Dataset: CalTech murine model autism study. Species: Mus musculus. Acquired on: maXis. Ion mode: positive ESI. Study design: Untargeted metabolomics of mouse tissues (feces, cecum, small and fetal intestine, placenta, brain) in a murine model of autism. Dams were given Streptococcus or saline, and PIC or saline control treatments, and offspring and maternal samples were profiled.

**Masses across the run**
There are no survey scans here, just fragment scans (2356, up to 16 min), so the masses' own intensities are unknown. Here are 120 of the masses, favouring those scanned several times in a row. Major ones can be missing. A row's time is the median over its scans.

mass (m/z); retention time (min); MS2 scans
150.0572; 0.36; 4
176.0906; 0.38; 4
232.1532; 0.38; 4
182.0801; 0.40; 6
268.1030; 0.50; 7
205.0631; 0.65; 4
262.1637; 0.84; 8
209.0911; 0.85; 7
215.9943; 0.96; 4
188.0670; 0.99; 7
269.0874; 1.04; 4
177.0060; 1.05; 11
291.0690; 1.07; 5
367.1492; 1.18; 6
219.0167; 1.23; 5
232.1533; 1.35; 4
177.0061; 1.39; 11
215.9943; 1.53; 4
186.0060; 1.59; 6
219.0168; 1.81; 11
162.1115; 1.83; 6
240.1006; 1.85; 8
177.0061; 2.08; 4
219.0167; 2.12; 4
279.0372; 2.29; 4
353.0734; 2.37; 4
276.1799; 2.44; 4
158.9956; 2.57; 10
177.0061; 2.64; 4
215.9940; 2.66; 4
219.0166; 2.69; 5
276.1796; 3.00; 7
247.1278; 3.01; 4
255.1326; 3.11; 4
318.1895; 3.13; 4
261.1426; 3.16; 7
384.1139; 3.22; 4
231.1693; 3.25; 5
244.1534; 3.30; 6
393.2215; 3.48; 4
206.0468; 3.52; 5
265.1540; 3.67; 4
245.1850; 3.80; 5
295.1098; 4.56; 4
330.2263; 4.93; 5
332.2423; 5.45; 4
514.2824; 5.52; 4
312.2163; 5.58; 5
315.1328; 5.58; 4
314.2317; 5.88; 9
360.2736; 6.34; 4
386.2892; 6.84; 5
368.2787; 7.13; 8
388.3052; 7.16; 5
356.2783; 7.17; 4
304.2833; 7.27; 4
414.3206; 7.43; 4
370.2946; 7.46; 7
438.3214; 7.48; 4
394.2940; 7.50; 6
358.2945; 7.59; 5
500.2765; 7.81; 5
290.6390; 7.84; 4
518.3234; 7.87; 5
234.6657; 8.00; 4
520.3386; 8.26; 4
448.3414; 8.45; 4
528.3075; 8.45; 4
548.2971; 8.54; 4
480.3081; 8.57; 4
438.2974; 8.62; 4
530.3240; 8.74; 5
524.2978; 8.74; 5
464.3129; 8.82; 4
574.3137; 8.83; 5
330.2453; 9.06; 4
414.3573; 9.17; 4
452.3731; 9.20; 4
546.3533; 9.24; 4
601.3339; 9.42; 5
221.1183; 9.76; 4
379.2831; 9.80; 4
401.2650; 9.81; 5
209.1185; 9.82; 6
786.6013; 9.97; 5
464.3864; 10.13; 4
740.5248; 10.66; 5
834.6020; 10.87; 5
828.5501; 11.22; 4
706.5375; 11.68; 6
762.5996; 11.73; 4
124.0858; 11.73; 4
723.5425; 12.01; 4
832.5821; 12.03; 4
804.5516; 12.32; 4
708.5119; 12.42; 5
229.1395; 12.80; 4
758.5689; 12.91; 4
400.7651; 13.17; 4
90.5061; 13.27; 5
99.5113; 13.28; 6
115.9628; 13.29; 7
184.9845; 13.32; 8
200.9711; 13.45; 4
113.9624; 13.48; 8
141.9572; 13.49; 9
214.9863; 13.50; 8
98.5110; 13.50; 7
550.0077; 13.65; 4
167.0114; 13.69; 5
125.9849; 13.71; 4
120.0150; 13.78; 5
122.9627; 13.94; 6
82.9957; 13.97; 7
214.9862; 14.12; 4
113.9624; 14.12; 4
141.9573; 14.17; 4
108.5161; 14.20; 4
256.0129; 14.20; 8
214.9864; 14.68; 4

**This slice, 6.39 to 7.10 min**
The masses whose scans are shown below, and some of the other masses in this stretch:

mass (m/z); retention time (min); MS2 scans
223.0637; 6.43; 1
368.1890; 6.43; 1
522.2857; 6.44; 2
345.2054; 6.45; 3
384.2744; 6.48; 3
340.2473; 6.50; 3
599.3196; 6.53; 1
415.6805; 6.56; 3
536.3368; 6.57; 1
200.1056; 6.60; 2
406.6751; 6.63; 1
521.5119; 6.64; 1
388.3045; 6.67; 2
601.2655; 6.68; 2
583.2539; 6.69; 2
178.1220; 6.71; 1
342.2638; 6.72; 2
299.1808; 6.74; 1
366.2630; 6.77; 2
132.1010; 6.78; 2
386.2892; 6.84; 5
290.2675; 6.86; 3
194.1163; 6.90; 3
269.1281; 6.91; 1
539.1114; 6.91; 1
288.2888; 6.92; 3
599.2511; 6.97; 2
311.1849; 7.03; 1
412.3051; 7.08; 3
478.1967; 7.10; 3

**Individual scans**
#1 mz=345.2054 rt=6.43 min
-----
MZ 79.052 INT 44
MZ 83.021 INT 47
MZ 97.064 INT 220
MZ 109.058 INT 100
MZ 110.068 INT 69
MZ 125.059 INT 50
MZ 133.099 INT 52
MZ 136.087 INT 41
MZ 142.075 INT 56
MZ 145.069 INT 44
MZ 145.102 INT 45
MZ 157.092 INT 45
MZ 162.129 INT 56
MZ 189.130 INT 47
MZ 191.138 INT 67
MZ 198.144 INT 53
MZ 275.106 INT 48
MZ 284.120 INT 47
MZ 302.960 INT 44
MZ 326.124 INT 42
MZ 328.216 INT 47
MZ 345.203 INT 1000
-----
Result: The ion is C21H29O4+.

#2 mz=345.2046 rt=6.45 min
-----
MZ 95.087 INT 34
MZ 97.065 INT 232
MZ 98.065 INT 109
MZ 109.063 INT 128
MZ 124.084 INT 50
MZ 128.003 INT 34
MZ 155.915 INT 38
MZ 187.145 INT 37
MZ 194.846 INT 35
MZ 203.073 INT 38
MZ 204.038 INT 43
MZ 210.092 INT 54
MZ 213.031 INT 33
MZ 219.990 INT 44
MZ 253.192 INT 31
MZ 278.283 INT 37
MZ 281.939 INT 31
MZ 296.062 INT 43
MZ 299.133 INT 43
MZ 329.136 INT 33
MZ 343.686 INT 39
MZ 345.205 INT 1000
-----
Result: The ion is C21H29O4+.

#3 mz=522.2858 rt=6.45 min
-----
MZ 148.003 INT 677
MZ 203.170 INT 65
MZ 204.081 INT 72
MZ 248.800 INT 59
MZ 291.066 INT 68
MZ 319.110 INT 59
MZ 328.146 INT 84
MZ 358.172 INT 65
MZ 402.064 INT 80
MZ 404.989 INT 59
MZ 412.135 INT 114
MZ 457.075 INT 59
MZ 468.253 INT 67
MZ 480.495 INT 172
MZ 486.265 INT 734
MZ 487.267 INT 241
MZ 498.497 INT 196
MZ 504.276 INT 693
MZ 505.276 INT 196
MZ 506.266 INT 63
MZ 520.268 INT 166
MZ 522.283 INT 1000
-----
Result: The ion is C26H45NNaO6S+. A better scan would help confirm this.

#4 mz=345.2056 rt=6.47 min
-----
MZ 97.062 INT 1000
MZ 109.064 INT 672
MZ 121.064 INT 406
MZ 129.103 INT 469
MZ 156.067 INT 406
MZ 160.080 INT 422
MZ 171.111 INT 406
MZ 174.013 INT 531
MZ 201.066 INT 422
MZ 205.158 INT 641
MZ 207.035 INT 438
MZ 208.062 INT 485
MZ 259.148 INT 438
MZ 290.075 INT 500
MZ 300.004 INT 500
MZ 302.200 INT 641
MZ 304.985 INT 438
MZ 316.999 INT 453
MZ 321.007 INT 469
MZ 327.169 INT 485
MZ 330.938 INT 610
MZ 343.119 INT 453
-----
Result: Fragments with one fitting formula: 121.064 C8H9O+. Formula: undetermined. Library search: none.

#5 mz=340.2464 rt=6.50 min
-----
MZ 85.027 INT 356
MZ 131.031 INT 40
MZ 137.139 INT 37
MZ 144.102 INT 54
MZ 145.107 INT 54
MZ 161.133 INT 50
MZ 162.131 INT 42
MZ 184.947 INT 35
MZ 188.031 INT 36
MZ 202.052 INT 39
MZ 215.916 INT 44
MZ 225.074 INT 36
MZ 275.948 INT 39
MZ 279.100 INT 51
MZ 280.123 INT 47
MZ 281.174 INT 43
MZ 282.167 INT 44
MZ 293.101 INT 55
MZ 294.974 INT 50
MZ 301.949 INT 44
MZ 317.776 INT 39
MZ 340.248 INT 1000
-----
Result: acylcarnitine; CAR 12:2; C19H33NO4; [M+H]+.
Peak assignments: 340.248 = C19H34NO4+ (precursor) | 282.167 = C15H24NO4+ (loss of C4H10) | 281.174 = C16H25O4+ (loss of C3H9N) | 144.102 = C7H14NO2+ | 85.027 = C4H5O2+

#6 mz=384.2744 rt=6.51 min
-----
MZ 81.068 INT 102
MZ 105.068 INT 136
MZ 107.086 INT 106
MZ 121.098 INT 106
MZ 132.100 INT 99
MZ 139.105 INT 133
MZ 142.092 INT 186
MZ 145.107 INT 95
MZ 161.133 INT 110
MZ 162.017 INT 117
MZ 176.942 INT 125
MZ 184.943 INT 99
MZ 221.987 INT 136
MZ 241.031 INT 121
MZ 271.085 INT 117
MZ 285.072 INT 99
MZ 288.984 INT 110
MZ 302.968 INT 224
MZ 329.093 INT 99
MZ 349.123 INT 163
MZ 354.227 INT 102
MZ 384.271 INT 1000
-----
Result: Best ion formula, uncertain: C21H38NO5+. A better scan would help confirm this.

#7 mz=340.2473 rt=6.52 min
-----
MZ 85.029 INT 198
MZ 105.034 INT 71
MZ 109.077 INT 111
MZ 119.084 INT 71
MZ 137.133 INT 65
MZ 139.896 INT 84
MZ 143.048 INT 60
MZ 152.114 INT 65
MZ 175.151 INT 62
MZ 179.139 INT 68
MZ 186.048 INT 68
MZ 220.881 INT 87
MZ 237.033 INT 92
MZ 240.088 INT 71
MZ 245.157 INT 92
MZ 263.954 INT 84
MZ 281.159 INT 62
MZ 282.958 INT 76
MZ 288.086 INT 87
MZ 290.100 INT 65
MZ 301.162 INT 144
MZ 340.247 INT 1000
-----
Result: Best ion formula, uncertain: C19H34NO4+.

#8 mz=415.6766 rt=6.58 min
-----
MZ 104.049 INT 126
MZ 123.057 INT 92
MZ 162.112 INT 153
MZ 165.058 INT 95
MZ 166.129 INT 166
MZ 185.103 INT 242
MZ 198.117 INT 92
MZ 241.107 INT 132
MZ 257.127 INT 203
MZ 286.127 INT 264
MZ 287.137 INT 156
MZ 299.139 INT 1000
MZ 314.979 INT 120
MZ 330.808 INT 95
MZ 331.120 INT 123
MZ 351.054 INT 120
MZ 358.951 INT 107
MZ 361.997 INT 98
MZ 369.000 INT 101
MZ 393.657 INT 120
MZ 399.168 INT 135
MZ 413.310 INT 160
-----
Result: Fragments with one fitting formula: 162.112 C7H16NO3+, 104.049 C7H6N+. Formula: undetermined. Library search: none.

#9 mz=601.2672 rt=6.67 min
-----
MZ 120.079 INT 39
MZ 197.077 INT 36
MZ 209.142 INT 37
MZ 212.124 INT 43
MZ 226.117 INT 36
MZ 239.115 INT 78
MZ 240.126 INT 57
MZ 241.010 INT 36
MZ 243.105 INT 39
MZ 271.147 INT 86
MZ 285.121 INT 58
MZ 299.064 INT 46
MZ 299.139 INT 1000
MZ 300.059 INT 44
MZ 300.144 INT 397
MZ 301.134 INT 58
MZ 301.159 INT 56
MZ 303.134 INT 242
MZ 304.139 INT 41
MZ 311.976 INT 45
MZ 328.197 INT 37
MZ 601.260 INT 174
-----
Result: C33H37N4O7+; most likely C33H36N4O7 as [M+H]+. No structure assigned.
Peak assignments: 601.260 = C33H37N4O7+ (precursor) | 303.134 = C16H19N2O4+ | 300.059 = C14H10N3O5+ | 299.064 = C15H11N2O5+ | 285.121 = C16H17N2O3+ | 212.124 = C6H18N3O5+

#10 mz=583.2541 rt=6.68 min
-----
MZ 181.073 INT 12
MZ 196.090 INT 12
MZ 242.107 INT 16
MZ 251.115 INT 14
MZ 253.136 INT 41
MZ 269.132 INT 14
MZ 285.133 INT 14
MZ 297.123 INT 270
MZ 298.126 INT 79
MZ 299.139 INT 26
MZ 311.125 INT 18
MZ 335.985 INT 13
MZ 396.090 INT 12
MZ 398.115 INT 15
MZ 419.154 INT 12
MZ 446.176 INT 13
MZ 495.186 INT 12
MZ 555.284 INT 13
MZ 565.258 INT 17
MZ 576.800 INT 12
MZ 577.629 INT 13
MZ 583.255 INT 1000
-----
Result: C33H35N4O6+; most likely C33H34N4O6 as [M+H]+. No structure assigned.
Peak assignments: 583.255 = C33H35N4O6+ (precursor) | 495.186 = C30H27N2O5+ (loss of C3H8N2O) | 419.154 = C31H19N2+ | 299.139 = C17H19N2O3+ | 297.123 = C17H17N2O3+ | 269.132 = C21H17+ | 253.136 = C9H21N2O6+ | 251.115 = C16H15N2O+ | 196.090 = C5H14N3O5+

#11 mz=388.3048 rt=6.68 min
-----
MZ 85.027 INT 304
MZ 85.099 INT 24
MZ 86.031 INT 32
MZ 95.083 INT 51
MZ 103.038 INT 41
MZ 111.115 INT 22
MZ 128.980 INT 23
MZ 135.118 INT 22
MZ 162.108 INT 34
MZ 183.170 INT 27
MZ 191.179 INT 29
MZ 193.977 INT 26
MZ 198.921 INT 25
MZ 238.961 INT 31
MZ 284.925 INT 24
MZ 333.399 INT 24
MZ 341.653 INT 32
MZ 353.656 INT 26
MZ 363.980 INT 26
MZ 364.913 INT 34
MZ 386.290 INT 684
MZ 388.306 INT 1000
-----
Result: Fragments with one fitting formula: 103.038 C4H7O3+, 85.027 C4H5O2+. Formula: undetermined. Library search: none.

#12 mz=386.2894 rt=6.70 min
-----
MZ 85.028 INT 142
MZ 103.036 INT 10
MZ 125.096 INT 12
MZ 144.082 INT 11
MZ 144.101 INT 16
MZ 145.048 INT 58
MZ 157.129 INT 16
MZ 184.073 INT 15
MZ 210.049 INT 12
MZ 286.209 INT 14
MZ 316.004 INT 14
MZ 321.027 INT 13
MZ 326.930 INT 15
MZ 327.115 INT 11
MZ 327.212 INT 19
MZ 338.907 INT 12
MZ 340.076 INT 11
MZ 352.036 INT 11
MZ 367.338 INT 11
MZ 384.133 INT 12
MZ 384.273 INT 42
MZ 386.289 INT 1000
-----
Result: acylcarnitine; CAR 14:1;O; C21H39NO5; [M+H]+. The places of the oxygens and of any double bond are not determined.
Peak assignments: 386.289 = C21H40NO5+ (precursor) | 145.048 = C6H9O4+ | 144.101 = C7H14NO2+ | 85.028 = C4H5O2+

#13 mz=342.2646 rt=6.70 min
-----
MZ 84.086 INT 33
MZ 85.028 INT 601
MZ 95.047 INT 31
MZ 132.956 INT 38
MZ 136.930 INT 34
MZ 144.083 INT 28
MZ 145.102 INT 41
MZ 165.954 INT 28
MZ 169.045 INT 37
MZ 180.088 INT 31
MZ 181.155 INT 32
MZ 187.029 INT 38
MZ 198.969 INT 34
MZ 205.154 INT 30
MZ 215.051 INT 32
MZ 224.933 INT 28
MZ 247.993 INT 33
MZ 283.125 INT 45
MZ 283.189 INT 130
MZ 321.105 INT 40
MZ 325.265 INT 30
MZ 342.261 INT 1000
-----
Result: Best ion formula, uncertain: C19H36NO4+.
Peak assignments: 342.261 = C19H36NO4+ (precursor) | 283.189 = C16H27O4+ (loss of C3H9N) | 85.028 = C4H5O2+

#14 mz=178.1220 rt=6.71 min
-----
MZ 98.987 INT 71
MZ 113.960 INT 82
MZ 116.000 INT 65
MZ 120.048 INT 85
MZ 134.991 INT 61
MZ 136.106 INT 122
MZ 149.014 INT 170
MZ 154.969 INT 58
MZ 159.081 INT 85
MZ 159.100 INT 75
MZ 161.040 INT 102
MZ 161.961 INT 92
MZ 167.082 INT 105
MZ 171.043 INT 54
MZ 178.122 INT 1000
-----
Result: Best ion formula, uncertain: C11H16NO+.

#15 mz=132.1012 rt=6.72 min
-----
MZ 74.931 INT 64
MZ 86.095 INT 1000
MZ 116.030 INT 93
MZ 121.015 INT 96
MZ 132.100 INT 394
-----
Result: C6H14NO2+; most likely C6H13NO2 as [M+H]+. No structure assigned.
Peak assignments: 132.100 = C6H14NO2+ (precursor) | 86.095 = C5H12N+ (loss of CH2O2)

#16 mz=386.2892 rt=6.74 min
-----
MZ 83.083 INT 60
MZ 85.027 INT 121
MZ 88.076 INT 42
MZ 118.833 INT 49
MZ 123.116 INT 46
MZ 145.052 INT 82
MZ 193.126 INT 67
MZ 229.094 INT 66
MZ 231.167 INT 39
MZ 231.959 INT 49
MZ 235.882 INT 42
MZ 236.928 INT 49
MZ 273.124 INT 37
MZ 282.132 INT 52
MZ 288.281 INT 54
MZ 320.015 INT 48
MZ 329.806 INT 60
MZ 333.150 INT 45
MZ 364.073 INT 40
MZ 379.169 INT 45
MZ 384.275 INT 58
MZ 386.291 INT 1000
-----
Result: Fragments with one fitting formula: 123.116 C9H15+. Formula: undetermined. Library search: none.

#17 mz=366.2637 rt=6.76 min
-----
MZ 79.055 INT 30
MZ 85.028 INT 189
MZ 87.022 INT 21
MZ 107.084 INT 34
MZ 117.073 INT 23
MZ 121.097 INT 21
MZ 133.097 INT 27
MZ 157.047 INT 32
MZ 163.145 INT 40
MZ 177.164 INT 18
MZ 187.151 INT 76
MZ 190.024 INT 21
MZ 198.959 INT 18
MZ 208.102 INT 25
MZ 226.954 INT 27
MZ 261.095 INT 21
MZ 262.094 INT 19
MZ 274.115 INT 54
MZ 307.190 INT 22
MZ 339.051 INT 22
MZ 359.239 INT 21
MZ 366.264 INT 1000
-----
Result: Best ion formula, uncertain: C21H36NO4+.

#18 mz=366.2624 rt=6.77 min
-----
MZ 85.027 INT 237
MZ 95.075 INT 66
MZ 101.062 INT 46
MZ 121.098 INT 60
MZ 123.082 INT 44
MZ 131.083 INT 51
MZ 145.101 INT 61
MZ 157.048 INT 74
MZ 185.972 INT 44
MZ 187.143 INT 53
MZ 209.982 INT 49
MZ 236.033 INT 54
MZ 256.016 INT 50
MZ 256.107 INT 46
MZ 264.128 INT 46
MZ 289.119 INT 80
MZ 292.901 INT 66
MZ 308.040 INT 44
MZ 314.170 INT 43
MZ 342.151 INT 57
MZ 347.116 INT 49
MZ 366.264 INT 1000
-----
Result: Fragments with one fitting formula: 145.101 C11H13+. Formula: undetermined. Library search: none.

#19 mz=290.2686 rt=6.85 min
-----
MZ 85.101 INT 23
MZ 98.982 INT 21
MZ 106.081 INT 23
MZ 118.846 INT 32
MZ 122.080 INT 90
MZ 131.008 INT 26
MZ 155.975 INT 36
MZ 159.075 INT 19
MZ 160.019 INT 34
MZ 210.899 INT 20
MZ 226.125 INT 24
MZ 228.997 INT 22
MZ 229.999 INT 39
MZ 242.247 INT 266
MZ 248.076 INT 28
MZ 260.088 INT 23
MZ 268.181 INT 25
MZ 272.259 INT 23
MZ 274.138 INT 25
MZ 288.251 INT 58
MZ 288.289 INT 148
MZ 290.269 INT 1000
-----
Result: Fragments with one fitting formula: 122.080 C4H12NO3+, 85.101 C6H13+. Formula: undetermined. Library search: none.

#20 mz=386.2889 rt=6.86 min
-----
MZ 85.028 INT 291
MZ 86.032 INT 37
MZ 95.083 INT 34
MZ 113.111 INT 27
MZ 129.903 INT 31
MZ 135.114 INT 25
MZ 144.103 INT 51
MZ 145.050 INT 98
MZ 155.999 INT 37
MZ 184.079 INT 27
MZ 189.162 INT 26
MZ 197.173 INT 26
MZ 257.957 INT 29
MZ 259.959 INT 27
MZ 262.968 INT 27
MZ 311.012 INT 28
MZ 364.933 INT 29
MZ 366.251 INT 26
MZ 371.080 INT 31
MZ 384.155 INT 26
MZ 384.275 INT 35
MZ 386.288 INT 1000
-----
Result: Best ion formula, uncertain: C21H40NO5+.

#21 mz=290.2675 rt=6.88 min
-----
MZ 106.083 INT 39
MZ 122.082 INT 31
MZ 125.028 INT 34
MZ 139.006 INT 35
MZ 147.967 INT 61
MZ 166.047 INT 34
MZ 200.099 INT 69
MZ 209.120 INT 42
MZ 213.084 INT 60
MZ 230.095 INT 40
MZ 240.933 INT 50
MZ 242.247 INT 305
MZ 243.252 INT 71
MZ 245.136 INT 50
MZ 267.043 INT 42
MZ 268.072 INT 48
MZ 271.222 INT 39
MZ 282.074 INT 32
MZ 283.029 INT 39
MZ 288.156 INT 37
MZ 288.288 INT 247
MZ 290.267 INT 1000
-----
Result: Best ion formula, uncertain: C16H36NO3+. A better scan would help confirm this.

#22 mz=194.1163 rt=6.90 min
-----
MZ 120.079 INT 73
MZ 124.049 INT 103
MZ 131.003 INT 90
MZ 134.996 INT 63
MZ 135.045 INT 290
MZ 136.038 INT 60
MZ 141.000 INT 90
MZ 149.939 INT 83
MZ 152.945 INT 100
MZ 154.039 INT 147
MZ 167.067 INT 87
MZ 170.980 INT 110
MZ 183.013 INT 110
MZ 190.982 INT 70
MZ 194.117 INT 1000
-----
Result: Best ion formula, uncertain: C11H16NO2+. A better scan would help confirm this.

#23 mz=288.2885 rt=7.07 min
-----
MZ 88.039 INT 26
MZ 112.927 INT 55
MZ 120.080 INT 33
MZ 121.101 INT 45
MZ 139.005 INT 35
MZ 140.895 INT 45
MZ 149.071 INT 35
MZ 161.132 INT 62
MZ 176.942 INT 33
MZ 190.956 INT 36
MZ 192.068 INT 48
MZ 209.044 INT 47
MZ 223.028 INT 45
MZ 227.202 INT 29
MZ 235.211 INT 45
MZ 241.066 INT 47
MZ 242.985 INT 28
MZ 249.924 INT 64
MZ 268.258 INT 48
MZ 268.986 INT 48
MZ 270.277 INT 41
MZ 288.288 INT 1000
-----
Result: The ion is C17H38NO2+. A better scan would help confirm this.

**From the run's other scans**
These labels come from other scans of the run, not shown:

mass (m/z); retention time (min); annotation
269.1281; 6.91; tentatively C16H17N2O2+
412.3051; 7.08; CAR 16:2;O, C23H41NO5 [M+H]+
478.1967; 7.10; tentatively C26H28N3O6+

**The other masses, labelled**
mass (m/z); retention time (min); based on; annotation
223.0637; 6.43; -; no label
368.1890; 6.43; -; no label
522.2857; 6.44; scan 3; probably C26H45NNaO6S+
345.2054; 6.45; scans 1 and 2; probably C21H29O4+
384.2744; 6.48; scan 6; tentatively C21H38NO5+
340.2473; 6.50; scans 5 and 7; CAR 12:2, C19H33NO4 [M+H]+
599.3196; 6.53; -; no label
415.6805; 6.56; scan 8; no label
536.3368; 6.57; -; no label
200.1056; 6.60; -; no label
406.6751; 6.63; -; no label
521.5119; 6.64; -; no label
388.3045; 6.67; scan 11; no label
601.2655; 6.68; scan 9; probably C33H36N4O7 [M+H]+
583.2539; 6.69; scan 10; probably C33H34N4O6 [M+H]+
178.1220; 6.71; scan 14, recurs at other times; tentatively C11H16NO+ (perhaps background, or a peak's tail)
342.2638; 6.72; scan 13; tentatively C19H36NO4+
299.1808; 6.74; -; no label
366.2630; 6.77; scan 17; tentatively C21H36NO4+
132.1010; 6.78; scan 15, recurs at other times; probably C6H13NO2 [M+H]+ (perhaps background, or a peak's tail)
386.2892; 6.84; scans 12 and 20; CAR 14:1;O, C21H39NO5 [M+H]+
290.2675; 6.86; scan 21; tentatively C16H36NO3+
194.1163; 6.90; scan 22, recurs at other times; tentatively C11H16NO2+ (perhaps background, or a peak's tail)
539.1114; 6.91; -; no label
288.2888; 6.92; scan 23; probably C17H38NO2+
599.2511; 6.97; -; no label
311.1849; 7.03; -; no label